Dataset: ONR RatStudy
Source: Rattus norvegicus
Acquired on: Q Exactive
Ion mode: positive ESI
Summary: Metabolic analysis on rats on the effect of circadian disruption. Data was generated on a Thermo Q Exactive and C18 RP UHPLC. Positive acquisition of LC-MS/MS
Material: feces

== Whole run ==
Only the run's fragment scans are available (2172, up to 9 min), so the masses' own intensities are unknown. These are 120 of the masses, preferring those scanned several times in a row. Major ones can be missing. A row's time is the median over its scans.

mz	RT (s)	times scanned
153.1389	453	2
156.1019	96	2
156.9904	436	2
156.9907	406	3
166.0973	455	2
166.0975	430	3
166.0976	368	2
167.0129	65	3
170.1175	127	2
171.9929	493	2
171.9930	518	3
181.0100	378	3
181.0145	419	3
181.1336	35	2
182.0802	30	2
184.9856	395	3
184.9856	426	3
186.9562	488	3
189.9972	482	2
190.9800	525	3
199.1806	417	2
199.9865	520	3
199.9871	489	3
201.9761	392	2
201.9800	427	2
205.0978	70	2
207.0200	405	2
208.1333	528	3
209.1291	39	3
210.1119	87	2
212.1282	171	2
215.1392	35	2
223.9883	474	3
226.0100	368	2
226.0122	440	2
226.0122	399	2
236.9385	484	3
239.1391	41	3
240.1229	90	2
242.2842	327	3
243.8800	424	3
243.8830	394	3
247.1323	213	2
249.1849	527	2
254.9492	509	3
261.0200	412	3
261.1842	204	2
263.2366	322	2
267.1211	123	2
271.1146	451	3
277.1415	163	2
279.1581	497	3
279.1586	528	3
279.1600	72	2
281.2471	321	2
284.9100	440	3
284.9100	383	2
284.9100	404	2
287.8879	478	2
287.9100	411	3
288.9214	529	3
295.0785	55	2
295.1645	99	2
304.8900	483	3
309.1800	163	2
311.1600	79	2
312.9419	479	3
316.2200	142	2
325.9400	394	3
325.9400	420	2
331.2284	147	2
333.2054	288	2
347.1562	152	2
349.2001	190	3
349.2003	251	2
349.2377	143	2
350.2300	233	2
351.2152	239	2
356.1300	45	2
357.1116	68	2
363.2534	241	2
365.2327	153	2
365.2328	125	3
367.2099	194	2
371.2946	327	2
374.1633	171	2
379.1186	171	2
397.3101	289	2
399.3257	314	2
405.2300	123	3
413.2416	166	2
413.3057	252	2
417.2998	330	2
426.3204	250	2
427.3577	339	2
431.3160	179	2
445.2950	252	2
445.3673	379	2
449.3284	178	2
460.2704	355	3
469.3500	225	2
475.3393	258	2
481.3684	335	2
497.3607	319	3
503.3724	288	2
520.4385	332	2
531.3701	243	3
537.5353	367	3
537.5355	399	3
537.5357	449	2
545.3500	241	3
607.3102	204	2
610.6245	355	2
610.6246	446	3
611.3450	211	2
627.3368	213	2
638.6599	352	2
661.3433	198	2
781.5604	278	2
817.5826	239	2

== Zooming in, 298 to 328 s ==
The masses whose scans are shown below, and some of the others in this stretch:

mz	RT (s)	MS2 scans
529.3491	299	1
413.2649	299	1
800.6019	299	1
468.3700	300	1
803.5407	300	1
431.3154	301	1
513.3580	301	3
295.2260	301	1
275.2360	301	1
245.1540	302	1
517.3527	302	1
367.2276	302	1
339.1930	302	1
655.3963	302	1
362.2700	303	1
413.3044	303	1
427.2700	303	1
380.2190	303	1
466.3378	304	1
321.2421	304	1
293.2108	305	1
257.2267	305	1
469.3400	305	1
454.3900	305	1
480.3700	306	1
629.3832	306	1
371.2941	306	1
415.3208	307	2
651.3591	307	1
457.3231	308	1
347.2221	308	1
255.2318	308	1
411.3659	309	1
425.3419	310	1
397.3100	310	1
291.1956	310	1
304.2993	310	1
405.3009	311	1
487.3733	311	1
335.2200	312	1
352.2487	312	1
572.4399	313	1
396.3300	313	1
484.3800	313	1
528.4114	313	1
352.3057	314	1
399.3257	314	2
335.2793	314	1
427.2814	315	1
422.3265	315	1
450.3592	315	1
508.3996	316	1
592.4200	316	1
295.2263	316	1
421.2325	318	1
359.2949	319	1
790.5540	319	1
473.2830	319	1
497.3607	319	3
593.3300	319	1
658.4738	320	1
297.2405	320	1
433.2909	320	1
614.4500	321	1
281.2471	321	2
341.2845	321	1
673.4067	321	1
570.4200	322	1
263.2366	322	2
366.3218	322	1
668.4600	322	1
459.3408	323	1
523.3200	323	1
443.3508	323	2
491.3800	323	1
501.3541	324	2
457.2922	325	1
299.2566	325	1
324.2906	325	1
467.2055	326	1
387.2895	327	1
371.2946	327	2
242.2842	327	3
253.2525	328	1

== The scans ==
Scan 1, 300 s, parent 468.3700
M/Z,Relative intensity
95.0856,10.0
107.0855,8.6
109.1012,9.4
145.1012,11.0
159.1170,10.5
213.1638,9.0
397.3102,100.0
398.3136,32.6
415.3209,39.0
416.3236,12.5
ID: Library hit: trihydroxycholestanoic acid; C27H46O5; [M+NH4]+; CC(CCCC(C)C1CCC2C3C(O)CC4CC(O)CCC4(C)C3CC(O)C12C)C(=O)O. (Lipids and lipid-like molecules / Steroids and steroid derivatives).
Annotated peaks:
- 415.3209 = C27H43O3+ (loss of 2 H2O + NH3)
- 397.3102 = C27H41O2+
- 213.1638 = C16H21+
- 159.1170 = C12H15+
- 145.1012 = C11H13+
- 109.1012 = C8H13+
- 107.0855 = C8H11+
- 95.0856 = C7H11+

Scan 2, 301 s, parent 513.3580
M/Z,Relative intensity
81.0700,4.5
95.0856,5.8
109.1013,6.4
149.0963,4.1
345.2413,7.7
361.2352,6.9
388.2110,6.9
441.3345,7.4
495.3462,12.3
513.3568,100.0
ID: Tentative composition C32H49O5+. A better scan would help confirm this.
Annotated peaks:
- 513.3568 = precursor
- 495.3462 = C32H47O4+ (loss of H2O)
- 441.3345 = C29H45O3+ (loss of C3H4O2)
- 361.2352 = C22H33O4+
- 345.2413 = C22H33O3+
- 149.0963 = C10H13O+
- 109.1013 = C8H13+
- 95.0856 = C7H11+
- 81.0700 = C6H9+

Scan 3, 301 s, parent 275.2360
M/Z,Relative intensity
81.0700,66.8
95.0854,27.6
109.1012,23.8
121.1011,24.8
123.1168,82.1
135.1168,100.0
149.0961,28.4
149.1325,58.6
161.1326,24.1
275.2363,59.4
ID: Ion formula C19H31O+; adduct and structure open.
Annotated peaks:
- 275.2363 = precursor
- 161.1326 = C12H17+
- 149.1325 = C11H17+
- 149.0961 = C10H13O+
- 135.1168 = C10H15+
- 123.1168 = C9H15+
- 109.1012 = C8H13+
- 95.0854 = C7H11+
- 81.0700 = C6H9+

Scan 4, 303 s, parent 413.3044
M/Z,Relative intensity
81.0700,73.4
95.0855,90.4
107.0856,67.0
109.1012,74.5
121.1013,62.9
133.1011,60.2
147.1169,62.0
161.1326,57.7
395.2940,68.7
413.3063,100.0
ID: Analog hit: Asiatic Acid | CC1CCC2(C(=O)O)CCC3(C)C(=CCC4C5(C)CC(O)C(O)C(C)(CO)C5CCC43C)C2C1C | [M+H-H2O]+ | delta -58.0419 | -C3H6O. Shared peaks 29, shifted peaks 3. That gives C27H41O3+. The formula is firmer than the structure.
Annotated peaks:
- 413.3063 = precursor
- 395.2940 = C27H39O2+ (loss of H2O)
- 161.1326 = C12H17+
- 147.1169 = C11H15+
- 133.1011 = C10H13+
- 109.1012 = C8H13+
- 107.0856 = C8H11+
- 95.0855 = C7H11+
- 81.0700 = C6H9+

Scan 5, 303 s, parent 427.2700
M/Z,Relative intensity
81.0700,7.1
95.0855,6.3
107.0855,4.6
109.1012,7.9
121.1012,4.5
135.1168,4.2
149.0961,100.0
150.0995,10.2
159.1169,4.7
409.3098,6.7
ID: Fragments with one fitting formula: 109.1012 C8H13+, 95.0855 C7H11+, 81.0700 C6H9+. Formula candidates: C23H39O7+ 0.25.

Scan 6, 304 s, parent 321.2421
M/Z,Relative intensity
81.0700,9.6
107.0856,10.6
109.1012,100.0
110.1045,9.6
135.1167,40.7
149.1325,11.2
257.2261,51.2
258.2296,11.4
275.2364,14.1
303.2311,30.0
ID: Likely formula C20H32O3 ([M+H]+, ion C20H33O3+). Likely class: Prenol lipids.
Annotated peaks:
- 303.2311 = C20H31O2+ (loss of H2O)
- 275.2364 = C19H31O+ (loss of CH2O2)
- 257.2261 = C19H29+ (loss of CH2O2 + H2O)
- 149.1325 = C11H17+
- 135.1167 = C10H15+
- 109.1012 = C8H13+
- 107.0856 = C8H11+
- 81.0700 = C6H9+

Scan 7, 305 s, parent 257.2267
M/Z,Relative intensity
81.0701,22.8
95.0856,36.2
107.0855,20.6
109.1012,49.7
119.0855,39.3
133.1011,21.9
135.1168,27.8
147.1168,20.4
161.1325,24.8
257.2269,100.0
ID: Ion formula C19H29+; adduct and structure open.
Annotated peaks:
- 257.2269 = precursor
- 161.1325 = C12H17+ (loss of C7H12)
- 147.1168 = C11H15+
- 135.1168 = C10H15+
- 133.1011 = C10H13+
- 119.0855 = C9H11+
- 109.1012 = C8H13+
- 107.0855 = C8H11+
- 95.0856 = C7H11+
- 81.0701 = C6H9+

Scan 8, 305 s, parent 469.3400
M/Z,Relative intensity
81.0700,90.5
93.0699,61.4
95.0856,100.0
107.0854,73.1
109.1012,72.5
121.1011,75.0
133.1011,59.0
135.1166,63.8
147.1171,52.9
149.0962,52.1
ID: Fragments with one fitting formula: 147.1171 C11H15+, 135.1166 C10H15+, 133.1011 C10H13+, 109.1012 C8H13+, 107.0854 C8H11+, 95.0856 C7H11+, 93.0699 C7H9+, 81.0700 C6H9+. Formula candidates: C29H45N2O3+ 0.12.

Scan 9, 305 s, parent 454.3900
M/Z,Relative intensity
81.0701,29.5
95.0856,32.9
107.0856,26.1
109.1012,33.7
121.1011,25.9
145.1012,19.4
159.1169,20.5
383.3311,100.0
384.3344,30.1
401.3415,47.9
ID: [M+NH4]+ of C27H48O4: 5beta-cholestane-3alpha,7alpha,12alpha,26-tetrol, CC(CO)CCCC(C)C1CCC2C3C(O)CC4CC(O)CCC4(C)C3CC(O)C12C, or an isomer much like it. Likely class: Steroids and steroid derivatives.
Annotated peaks:
- 401.3415 = C27H45O2+ (loss of 2 H2O + NH3)
- 383.3311 = C27H43O+
- 159.1169 = C12H15+
- 145.1012 = C11H13+
- 109.1012 = C8H13+
- 107.0856 = C8H11+
- 95.0856 = C7H11+
- 81.0701 = C6H9+
Candidates for C27H48O4 [M+NH4]+, with the chance of each:
- 5beta-cholestane-3alpha,7alpha,12alpha,26-tetrol, CC(CO)CCCC(C)C1CCC2C3C(O)CC4CC(O)CCC4(C)C3CC(O)C12C: 0.41
- 5beta-Cholestane-3alpha,7alpha,12alpha,23-tetrol, CC(C)CC(O)CC(C)C1CCC2C3C(O)CC4CC(O)CCC4(C)C3CC(O)C12C: 0.05
- Cholestane-3,7,12,25-tetrol, CC(CCCC(C)(C)O)C1CCC2C3C(O)CC4CC(O)CCC4(C)C3CC(O)C12C: 0.04
- 5alpha-Cholestane-3alpha,7alpha,16alpha,26-tetrol, CC(CO)CCCC(C)C1C(O)CC2C3C(O)CC4CC(O)CCC4(C)C3CCC21C: 0.04
- 5beta-cholestane-3alpha,7alpha,12alpha,24-tetrol, CC(C)C(O)CCC(C)C1CCC2C3C(O)CC4CC(O)CCC4(C)C3CC(O)C12C: 0.03
- not listed: 0.43

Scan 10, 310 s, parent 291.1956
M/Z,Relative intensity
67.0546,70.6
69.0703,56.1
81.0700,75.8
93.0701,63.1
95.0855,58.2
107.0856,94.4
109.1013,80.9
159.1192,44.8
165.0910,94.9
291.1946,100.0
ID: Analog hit: FA 18:4 | [M+H]+ | delta +13.9793 | +O -H2. 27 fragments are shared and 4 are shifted. That gives C18H26O3 ([M+H]+). Likely change: CH2 oxidized to a carbonyl. The link is tentative.
Annotated peaks:
- 291.1946 = precursor
- 165.0910 = C10H13O2+
- 109.1013 = C8H13+
- 107.0856 = C8H11+
- 95.0855 = C7H11+
- 93.0701 = C7H9+
- 81.0700 = C6H9+
- 69.0703 = C5H9+
- 67.0546 = C5H7+

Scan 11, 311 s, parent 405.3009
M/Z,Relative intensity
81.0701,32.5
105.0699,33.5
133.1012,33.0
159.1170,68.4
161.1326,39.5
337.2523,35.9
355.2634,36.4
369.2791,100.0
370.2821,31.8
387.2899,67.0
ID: Ion formula C25H41O4+; adduct and structure open. Likely class: Steroids and steroid derivatives.
Annotated peaks:
- 387.2899 = C25H39O3+ (loss of H2O)
- 369.2791 = C25H37O2+ (loss of 2 H2O)
- 355.2634 = C24H35O2+
- 337.2523 = C24H33O+
- 161.1326 = C12H17+
- 159.1170 = C12H15+
- 133.1012 = C10H13+
- 105.0699 = C8H9+
- 81.0701 = C6H9+

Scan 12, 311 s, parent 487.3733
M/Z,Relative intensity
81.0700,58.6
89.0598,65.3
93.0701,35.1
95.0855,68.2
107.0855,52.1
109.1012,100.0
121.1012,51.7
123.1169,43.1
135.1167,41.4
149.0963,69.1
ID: Fragments with one fitting formula: 135.1167 C10H15+, 123.1169 C9H15+, 109.1012 C8H13+, 107.0855 C8H11+, 95.0855 C7H11+, 93.0701 C7H9+, 89.0598 C4H9O2+, 81.0700 C6H9+. Commonly read as 89.0598 (polyethylene glycol unit), though other structures fit. Formula candidates: C26H51N2O6+ 0.36.

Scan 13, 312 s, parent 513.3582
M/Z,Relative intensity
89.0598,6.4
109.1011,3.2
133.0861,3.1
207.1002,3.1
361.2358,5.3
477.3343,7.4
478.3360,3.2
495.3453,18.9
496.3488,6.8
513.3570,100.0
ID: Tentative composition C32H49O5+. A better scan would help confirm this.
Annotated peaks:
- 513.3570 = precursor
- 495.3453 = C32H47O4+ (loss of H2O)
- 477.3343 = C32H45O3+ (loss of 2 H2O)
- 361.2358 = C22H33O4+
- 207.1002 = C12H15O3+
- 109.1011 = C8H13+
Candidates for C32H48O5 [M+H]+, with the chance of each:
- AKBA, CC(=O)OC1CCC2(C)C(CCC3(C)C2C(=O)C=C2C4C(C)C(C)CCC4(C)CCC23C)C1(C)C(=O)O: 0.25
- not listed: 0.75

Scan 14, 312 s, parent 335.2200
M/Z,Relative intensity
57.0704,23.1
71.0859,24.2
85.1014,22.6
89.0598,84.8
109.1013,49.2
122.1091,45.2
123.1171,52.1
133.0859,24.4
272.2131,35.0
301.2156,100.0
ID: Likely formula C20H30O4 ([M+H]+, ion C20H31O4+).
Annotated peaks:
- 272.2131 = C19H28O+•
- 123.1171 = C9H15+
- 109.1013 = C8H13+
- 85.1014 = C6H13+
- 71.0859 = C5H11+
- 57.0704 = C4H9+
Candidates for C20H30O4 [M+H]+, with the chance of each:
- 9,13-Epidioxy-8(14)-abieten-18-oic acid, CC(C)C12C=C3CCC4C(C)(C(=O)O)CCCC4(C)C3(CC1)OO2: 0.12
- CC(C)(OO)C1=CC2=CCC3C(C)(C(=O)O)CCCC3(C)C2CC1: 0.05
- CC(C)C1=CC23CCC4C(C)(C(=O)O)CCCC4(C)C2CC1OO3: 0.04
- not listed: 0.79

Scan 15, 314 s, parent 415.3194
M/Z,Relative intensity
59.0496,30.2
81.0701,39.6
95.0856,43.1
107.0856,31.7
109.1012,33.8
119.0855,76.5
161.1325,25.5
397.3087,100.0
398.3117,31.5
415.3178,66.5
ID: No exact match. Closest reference: zymosterone, CC(C)=CCCC(C)C1CCC2C3=C(CCC21C)C1(C)CCC(=O)CC1CC3 ([M+H]+ 383.3308), shifted by +31.9898 (+O2). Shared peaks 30, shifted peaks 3. Likely C27H42O3, observed as [M+H]+. The link is tentative.
Annotated peaks:
- 415.3178 = precursor
- 397.3087 = C27H41O2+ (loss of H2O)
- 161.1325 = C12H17+
- 119.0855 = C9H11+
- 109.1012 = C8H13+
- 107.0856 = C8H11+
- 95.0856 = C7H11+
- 81.0701 = C6H9+

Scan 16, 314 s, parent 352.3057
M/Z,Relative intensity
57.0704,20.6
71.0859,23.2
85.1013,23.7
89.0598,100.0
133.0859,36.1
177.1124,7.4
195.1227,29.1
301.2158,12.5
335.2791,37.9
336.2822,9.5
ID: Likely formula C18H38O5 ([M+NH4]+, ion C18H42NO5+). Likely class: Organooxygen compounds.
Annotated peaks:
- 335.2791 = C18H39O5+ (loss of NH3)
- 195.1227 = C8H19O5+
- 85.1013 = C6H13+
- 71.0859 = C5H11+
- 57.0704 = C4H9+
Candidates for C18H38O5 [M+NH4]+, with the chance of each:
- 2-[2-[2-(2-decoxyethoxy)ethoxy]ethoxy]ethanol, CCCCCCCCCCOCCOCCOCCOCCO: 0.37
- 2-[2-[2-[2-(8-methylnonoxy)ethoxy]ethoxy]ethoxy]ethanol, CC(C)CCCCCCCOCCOCCOCCOCCO: 0.05
- not listed: 0.58

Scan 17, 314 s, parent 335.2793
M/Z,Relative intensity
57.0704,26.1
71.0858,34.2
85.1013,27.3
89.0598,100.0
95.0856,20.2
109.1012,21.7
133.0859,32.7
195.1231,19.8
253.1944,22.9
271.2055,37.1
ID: Appears at about the same time as scan 16, and the two masses fit one molecule, C18H38O5, as [M+NH4]+ there and [M+H]+ here. [M+H]+ of C18H38O5; a weak lead is 2-[2-[2-(2-decoxyethoxy)ethoxy]ethoxy]ethanol, CCCCCCCCCCOCCOCCOCCOCCO or something close to it. Likely class: Organooxygen compounds. A better scan would help confirm this.
Annotated peaks:
- 195.1231 = C8H19O5+
- 109.1012 = C8H13+
- 95.0856 = C7H11+
- 85.1013 = C6H13+
- 71.0858 = C5H11+
- 57.0704 = C4H9+

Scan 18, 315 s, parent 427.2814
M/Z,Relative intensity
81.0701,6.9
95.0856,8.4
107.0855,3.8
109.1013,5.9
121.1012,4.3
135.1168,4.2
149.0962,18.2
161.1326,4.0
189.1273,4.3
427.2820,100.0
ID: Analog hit: 3Beta-Hydroxy-23,24-Bisnorchol-5-Enic Acid | CC(C(=O)O)C1CCC2C3CC=C4CC(O)CCC4(C)C3CCC12C | [M+Na]+ | delta +58.0419 | +C3H6O. (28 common, 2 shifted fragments) So [M+Na]+ of C25H40O4. The link is tentative.
Annotated peaks:
- 427.2820 = precursor
- 189.1273 = C13H17O+
- 161.1326 = C12H17+
- 149.0962 = C10H13O+
- 135.1168 = C10H15+
- 109.1013 = C8H13+
- 107.0855 = C8H11+
- 95.0856 = C7H11+
- 81.0701 = C6H9+

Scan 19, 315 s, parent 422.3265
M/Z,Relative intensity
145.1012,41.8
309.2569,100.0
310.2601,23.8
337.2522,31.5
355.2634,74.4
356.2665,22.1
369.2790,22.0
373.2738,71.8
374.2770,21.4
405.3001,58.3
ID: Comes out with scan 18, and together they fit one molecule, C25H40O4, as [M+Na]+ there and [M+NH4]+ here. [M+NH4]+ of C25H40O4: methyl (3alpha)-3-hydroxy-12-oxocholan-24-oate, COC(=O)CCC(C)C1CCC2C3CCC4CC(O)CCC4(C)C3CC(=O)C12C, or an isomer much like it. Likely class: Steroids and steroid derivatives.
Annotated peaks:
- 405.3001 = C25H41O4+ (loss of NH3)
- 373.2738 = C24H37O3+
- 369.2790 = C25H37O2+ (loss of 2 H2O + NH3)
- 355.2634 = C24H35O2+
- 337.2522 = C24H33O+
- 309.2569 = C23H33+
- 145.1012 = C11H13+
Candidates for C25H40O4 [M+NH4]+, with the chance of each:
- methyl (3alpha)-3-hydroxy-12-oxocholan-24-oate, COC(=O)CCC(C)C1CCC2C3CCC4CC(O)CCC4(C)C3CC(=O)C12C: 0.35
- COC1CCC2(C)C(CCC3C2CC(=O)C2(C)C(C(C)CCC(=O)O)CCC32)C1: 0.09
- COC(=O)CCC(C)C1CCC2C3CCC4CCCCC4(C)C3C(O)C(=O)C12C: 0.03
- not listed: 0.53

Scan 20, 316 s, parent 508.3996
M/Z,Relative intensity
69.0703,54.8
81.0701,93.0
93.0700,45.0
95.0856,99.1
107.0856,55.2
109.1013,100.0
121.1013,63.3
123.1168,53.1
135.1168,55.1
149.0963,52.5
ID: Ion formula C30H54NO5+; adduct and structure open.
Annotated peaks:
- 149.0963 = C10H13O+
- 135.1168 = C10H15+
- 123.1168 = C9H15+
- 109.1013 = C8H13+
- 107.0856 = C8H11+
- 95.0856 = C7H11+
- 93.0700 = C7H9+
- 81.0701 = C6H9+
- 69.0703 = C5H9+

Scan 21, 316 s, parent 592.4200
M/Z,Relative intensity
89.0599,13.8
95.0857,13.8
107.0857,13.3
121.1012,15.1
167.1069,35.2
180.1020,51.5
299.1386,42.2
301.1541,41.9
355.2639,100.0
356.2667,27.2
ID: Ion formula C34H58NO7+; adduct and structure open.
Annotated peaks:
- 355.2639 = C24H35O2+
- 301.1541 = C14H23NO6+•
- 299.1386 = C14H21NO6+•
- 180.1020 = C10H14NO2+
- 167.1069 = C10H15O2+
- 107.0857 = C8H11+
- 95.0857 = C7H11+

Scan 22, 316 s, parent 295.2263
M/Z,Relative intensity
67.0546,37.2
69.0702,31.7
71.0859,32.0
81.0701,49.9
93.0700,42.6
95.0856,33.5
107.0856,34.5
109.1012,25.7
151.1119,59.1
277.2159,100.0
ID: Likely formula C18H30O3 ([M+H]+, ion C18H31O3+). Likely class: Fatty Acyls.
Annotated peaks:
- 277.2159 = C18H29O2+ (loss of H2O)
- 151.1119 = C10H15O+
- 109.1012 = C8H13+
- 107.0856 = C8H11+
- 95.0856 = C7H11+
- 93.0700 = C7H9+
- 81.0701 = C6H9+
- 71.0859 = C5H11+
- 69.0702 = C5H9+
- 67.0546 = C5H7+

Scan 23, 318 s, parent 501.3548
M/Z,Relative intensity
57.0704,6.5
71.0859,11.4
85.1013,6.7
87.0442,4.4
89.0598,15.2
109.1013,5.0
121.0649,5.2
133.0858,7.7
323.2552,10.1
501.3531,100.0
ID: Likely formula C29H50O5 ([M+Na]+, ion C29H50NaO5+). A better scan would help confirm this.
Annotated peaks:
- 501.3531 = precursor
- 323.2552 = C18H36NaO3+
- 121.0649 = C8H9O+
- 109.1013 = C8H13+
- 87.0442 = C4H7O2+
- 85.1013 = C6H13+
- 71.0859 = C5H11+
- 57.0704 = C4H9+

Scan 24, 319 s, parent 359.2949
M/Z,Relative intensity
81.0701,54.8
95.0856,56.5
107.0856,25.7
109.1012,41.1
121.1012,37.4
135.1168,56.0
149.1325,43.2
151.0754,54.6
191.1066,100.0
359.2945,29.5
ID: Ion formula C24H39O2+; adduct and structure open. Likely class: Steroids and steroid derivatives.
Annotated peaks:
- 359.2945 = precursor
- 191.1066 = C12H15O2+
- 151.0754 = C9H11O2+
- 149.1325 = C11H17+
- 135.1168 = C10H15+
- 109.1012 = C8H13+
- 107.0856 = C8H11+
- 95.0856 = C7H11+
- 81.0701 = C6H9+

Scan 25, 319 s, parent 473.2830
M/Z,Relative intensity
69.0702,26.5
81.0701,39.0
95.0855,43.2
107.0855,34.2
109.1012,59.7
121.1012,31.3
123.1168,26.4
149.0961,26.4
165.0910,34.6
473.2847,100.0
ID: Fragments with one fitting formula: 123.1168 C9H15+, 109.1012 C8H13+, 107.0855 C8H11+, 95.0855 C7H11+, 81.0701 C6H9+, 69.0702 C5H9+. Formula candidates: C27H41N2O3S+ 0.16.

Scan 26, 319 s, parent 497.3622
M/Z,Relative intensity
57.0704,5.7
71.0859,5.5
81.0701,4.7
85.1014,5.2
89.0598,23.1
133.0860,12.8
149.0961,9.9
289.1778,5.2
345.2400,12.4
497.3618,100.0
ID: Tentative composition C30H50NaO4+. A better scan would help confirm this.
Annotated peaks:
- 497.3618 = precursor
- 149.0961 = C10H13O+
- 85.1014 = C6H13+
- 81.0701 = C6H9+
- 71.0859 = C5H11+
- 57.0704 = C4H9+
Candidates for C30H50O4 [M+Na]+, with the chance of each:
- CC(C)=CCCC(C)=CC(O)CC(C)=CCCC1(C)C(CCCO)C(=C(C)C=O)CCC1(C)O: 0.12
- Isoiridogermanal, CC(C)=CCCC(C)=CCC(O)C(C)=CCCC1(C)C(CCCO)C(=C(C)C=O)CCC1(C)O: 0.06
- not listed: 0.82

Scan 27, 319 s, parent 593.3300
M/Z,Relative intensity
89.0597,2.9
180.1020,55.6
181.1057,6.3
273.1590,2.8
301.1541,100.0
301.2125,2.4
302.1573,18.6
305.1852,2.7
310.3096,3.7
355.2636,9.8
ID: Likely formula C33H44N4O6 ([M+H]+, ion C33H45N4O6+). Likely class: Tetrapyrroles and derivatives.
Annotated peaks:
- 355.2636 = C24H35O2+
- 301.1541 = C17H21N2O3+
- 180.1020 = C10H14NO2+
Candidates for C33H44N4O6 [M+H]+, with the chance of each:
- Urobilinogen, CCC1=C(C)C(Cc2[nH]c(Cc3[nH]c(CC4NC(=O)C(C)=C4CC)c(C)c3CCC(=O)O)c(CCC(=O)O)c2C)NC1=O: 0.45
- not listed: 0.55

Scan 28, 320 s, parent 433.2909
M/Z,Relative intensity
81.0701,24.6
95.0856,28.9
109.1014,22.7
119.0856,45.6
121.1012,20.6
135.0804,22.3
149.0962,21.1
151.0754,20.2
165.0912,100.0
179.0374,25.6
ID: Ion formula C26H41O5+; adduct and structure open.
Annotated peaks:
- 165.0912 = C10H13O2+
- 151.0754 = C9H11O2+
- 149.0962 = C10H13O+
- 135.0804 = C9H11O+
- 119.0856 = C9H11+
- 109.1014 = C8H13+
- 95.0856 = C7H11+
- 81.0701 = C6H9+

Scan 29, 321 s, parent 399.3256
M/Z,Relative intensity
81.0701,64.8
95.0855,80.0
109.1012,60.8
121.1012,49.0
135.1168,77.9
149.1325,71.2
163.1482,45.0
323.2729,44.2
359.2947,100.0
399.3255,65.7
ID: Ion formula C27H43O2+; adduct and structure open. Likely class: Steroids and steroid derivatives.
Annotated peaks:
- 399.3255 = precursor
- 359.2947 = C24H39O2+ (loss of C3H4)
- 323.2729 = C24H35+ (loss of C3H8O2)
- 163.1482 = C12H19+
- 149.1325 = C11H17+
- 135.1168 = C10H15+
- 109.1012 = C8H13+
- 95.0855 = C7H11+
- 81.0701 = C6H9+

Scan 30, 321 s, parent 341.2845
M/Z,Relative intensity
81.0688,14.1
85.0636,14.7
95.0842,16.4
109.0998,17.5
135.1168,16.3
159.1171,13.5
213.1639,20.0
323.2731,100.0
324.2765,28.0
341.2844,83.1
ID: Ion formula C24H37O+; adduct and structure open. Likely class: Steroids and steroid derivatives.
Annotated peaks:
- 341.2844 = precursor
- 323.2731 = C24H35+ (loss of H2O)
- 213.1639 = C16H21+
- 159.1171 = C12H15+
- 135.1168 = C10H15+
- 85.0636 = C5H9O+
- 81.0688 = C6H9+

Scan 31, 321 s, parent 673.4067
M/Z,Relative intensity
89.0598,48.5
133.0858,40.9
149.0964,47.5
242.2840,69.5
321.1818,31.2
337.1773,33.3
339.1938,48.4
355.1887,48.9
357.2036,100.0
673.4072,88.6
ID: Likely formula C40H58O7 ([M+Na]+, ion C40H58NaO7+). This ion alone may not settle the call.
Annotated peaks:
- 673.4072 = precursor
- 321.1818 = C20H26NaO2+
- 149.0964 = C10H13O+

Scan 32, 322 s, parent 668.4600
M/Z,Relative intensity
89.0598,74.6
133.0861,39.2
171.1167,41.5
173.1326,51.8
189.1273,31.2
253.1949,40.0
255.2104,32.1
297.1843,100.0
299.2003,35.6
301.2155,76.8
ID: Fragments with one fitting formula: 173.1326 C13H17+, 171.1167 C13H15+, 89.0598 C4H9O2+. Commonly read as 89.0598 (polyethylene glycol unit), though other structures fit. Formula candidates: C33H66NO12+ 0.15.

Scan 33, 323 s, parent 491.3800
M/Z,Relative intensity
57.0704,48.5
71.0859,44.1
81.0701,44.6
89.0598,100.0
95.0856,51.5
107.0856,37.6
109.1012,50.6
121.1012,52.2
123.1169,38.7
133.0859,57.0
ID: Fragments with one fitting formula: 123.1169 C9H15+, 109.1012 C8H13+, 107.0856 C8H11+, 95.0856 C7H11+, 89.0598 C4H9O2+, 81.0701 C6H9+, 71.0859 C5H11+, 57.0704 C4H9+. Commonly read as 89.0598 (polyethylene glycol unit), though other structures fit.

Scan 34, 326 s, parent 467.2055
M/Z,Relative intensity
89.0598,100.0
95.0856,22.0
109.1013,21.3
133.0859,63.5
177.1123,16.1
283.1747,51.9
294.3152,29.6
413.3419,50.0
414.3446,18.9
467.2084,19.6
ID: Fragments with one fitting formula: 109.1013 C8H13+, 95.0856 C7H11+, 89.0598 C4H9O2+. Commonly read as 89.0598 (polyethylene glycol unit), though other structures fit. Formula candidates: C27H31O7+ 0.16.

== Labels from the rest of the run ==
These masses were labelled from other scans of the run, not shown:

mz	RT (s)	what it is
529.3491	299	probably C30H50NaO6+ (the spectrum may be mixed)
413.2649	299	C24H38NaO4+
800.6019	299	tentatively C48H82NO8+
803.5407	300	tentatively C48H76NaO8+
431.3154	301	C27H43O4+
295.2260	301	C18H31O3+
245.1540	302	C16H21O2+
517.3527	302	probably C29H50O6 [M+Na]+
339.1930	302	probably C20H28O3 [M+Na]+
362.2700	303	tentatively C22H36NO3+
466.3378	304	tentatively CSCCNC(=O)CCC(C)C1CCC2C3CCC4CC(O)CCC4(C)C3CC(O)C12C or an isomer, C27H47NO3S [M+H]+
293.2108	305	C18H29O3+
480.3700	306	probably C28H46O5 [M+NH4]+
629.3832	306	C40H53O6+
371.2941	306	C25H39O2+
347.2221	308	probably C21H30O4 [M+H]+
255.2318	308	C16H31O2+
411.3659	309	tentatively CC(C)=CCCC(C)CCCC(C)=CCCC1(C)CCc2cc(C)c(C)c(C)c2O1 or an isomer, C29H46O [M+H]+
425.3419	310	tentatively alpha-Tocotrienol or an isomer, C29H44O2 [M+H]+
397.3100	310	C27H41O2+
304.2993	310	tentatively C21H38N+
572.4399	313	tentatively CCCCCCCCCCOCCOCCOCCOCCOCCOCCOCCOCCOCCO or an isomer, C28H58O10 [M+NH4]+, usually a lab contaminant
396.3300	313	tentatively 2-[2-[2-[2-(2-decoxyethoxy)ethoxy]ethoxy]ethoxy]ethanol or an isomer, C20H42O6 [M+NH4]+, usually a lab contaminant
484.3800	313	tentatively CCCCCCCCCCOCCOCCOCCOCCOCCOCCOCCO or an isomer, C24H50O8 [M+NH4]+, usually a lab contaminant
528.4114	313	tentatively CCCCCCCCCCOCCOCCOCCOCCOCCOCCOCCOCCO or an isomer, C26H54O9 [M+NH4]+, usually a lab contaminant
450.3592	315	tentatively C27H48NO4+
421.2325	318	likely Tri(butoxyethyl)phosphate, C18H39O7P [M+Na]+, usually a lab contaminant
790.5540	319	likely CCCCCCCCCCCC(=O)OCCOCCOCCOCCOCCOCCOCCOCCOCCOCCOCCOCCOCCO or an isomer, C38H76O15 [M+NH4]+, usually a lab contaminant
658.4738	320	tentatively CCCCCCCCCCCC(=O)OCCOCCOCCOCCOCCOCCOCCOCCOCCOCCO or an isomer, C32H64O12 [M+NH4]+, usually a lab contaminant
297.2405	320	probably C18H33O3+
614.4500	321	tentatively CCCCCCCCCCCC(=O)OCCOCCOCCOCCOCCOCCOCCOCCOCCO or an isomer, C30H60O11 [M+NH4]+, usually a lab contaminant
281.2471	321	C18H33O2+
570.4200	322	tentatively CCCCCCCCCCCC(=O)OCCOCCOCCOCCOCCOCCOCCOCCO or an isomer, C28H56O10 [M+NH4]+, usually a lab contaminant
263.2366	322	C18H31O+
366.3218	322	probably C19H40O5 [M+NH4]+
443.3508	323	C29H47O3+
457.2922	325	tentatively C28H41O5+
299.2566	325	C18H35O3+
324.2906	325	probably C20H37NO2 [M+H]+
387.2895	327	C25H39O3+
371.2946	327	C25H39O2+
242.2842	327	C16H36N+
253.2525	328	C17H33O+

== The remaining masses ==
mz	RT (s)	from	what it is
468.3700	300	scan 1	putatively trihydroxycholestanoic acid, C27H46O5 [M+NH4]+
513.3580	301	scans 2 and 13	tentatively C32H49O5+
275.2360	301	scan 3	C19H31O+
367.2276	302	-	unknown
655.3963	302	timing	probably [2M+Na]+ of the molecule that gives 339.1930 (C20H28O3)
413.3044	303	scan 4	C27H41O3+
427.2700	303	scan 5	unknown
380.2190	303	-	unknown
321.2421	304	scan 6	probably C20H32O3 [M+H]+
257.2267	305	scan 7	C19H29+
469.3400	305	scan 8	unknown
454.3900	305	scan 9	5beta-cholestane-3alpha,7alpha,12alpha,26-tetrol or an isomer, C27H48O4 [M+NH4]+
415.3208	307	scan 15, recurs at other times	probably C27H42O3 [M+H]+ (perhaps background, or a peak's tail)
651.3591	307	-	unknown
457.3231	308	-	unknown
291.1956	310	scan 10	probably C18H26O3 [M+H]+
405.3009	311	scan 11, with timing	probably [M+H]+ of the molecule that gives 422.3265 (C25H40O4)
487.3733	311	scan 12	unknown
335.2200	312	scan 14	probably C20H30O4 [M+H]+
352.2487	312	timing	probably [M+NH4]+ of the molecule that gives 335.2200 (C20H30O4)
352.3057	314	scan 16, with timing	probably [M+NH4]+ of the molecule that gives 335.2793 (C18H38O5), usually a lab contaminant
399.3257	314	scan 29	C27H43O2+
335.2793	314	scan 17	tentatively 2-[2-[2-(2-decoxyethoxy)ethoxy]ethoxy]ethanol or an isomer, C18H38O5 [M+H]+, usually a lab contaminant
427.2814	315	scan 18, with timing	probably [M+Na]+ of the molecule that gives 422.3265 (C25H40O4)
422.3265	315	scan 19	methyl (3alpha)-3-hydroxy-12-oxocholan-24-oate or an isomer, C25H40O4 [M+NH4]+
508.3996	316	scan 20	C30H54NO5+
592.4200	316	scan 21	C34H58NO7+
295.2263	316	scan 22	probably C18H30O3 [M+H]+
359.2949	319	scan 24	C24H39O2+
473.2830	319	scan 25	unknown
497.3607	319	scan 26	tentatively C30H50NaO4+
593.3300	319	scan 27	probably C33H44N4O6 [M+H]+
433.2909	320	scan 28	C26H41O5+
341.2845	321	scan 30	C24H37O+
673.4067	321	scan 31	probably C40H58O7 [M+Na]+
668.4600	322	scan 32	unknown
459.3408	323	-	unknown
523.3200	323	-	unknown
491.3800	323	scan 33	unknown
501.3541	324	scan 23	probably C29H50O5 [M+Na]+
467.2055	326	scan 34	unknown

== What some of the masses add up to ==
- At 302 s, 2 masses probably come from one molecule, C20H28O3: 339.1930 [M+Na]+ and 655.3963 [2M+Na]+.
- At 312 s, 2 masses probably come from one molecule, C20H30O4: 335.2200 [M+H]+ and 352.2487 [M+NH4]+.
- At 314 s, 2 masses probably come from one molecule, tentatively 2-[2-[2-(2-decoxyethoxy)ethoxy]ethoxy]ethanol or an isomer (C18H38O5), usually a lab contaminant: 335.2793 [M+H]+ and 352.3057 [M+NH4]+.
- At 315 s, 3 masses probably come from one molecule, methyl (3alpha)-3-hydroxy-12-oxocholan-24-oate or an isomer (C25H40O4): 422.3265 [M+NH4]+, 405.3009 [M+H]+ and 427.2814 [M+Na]+.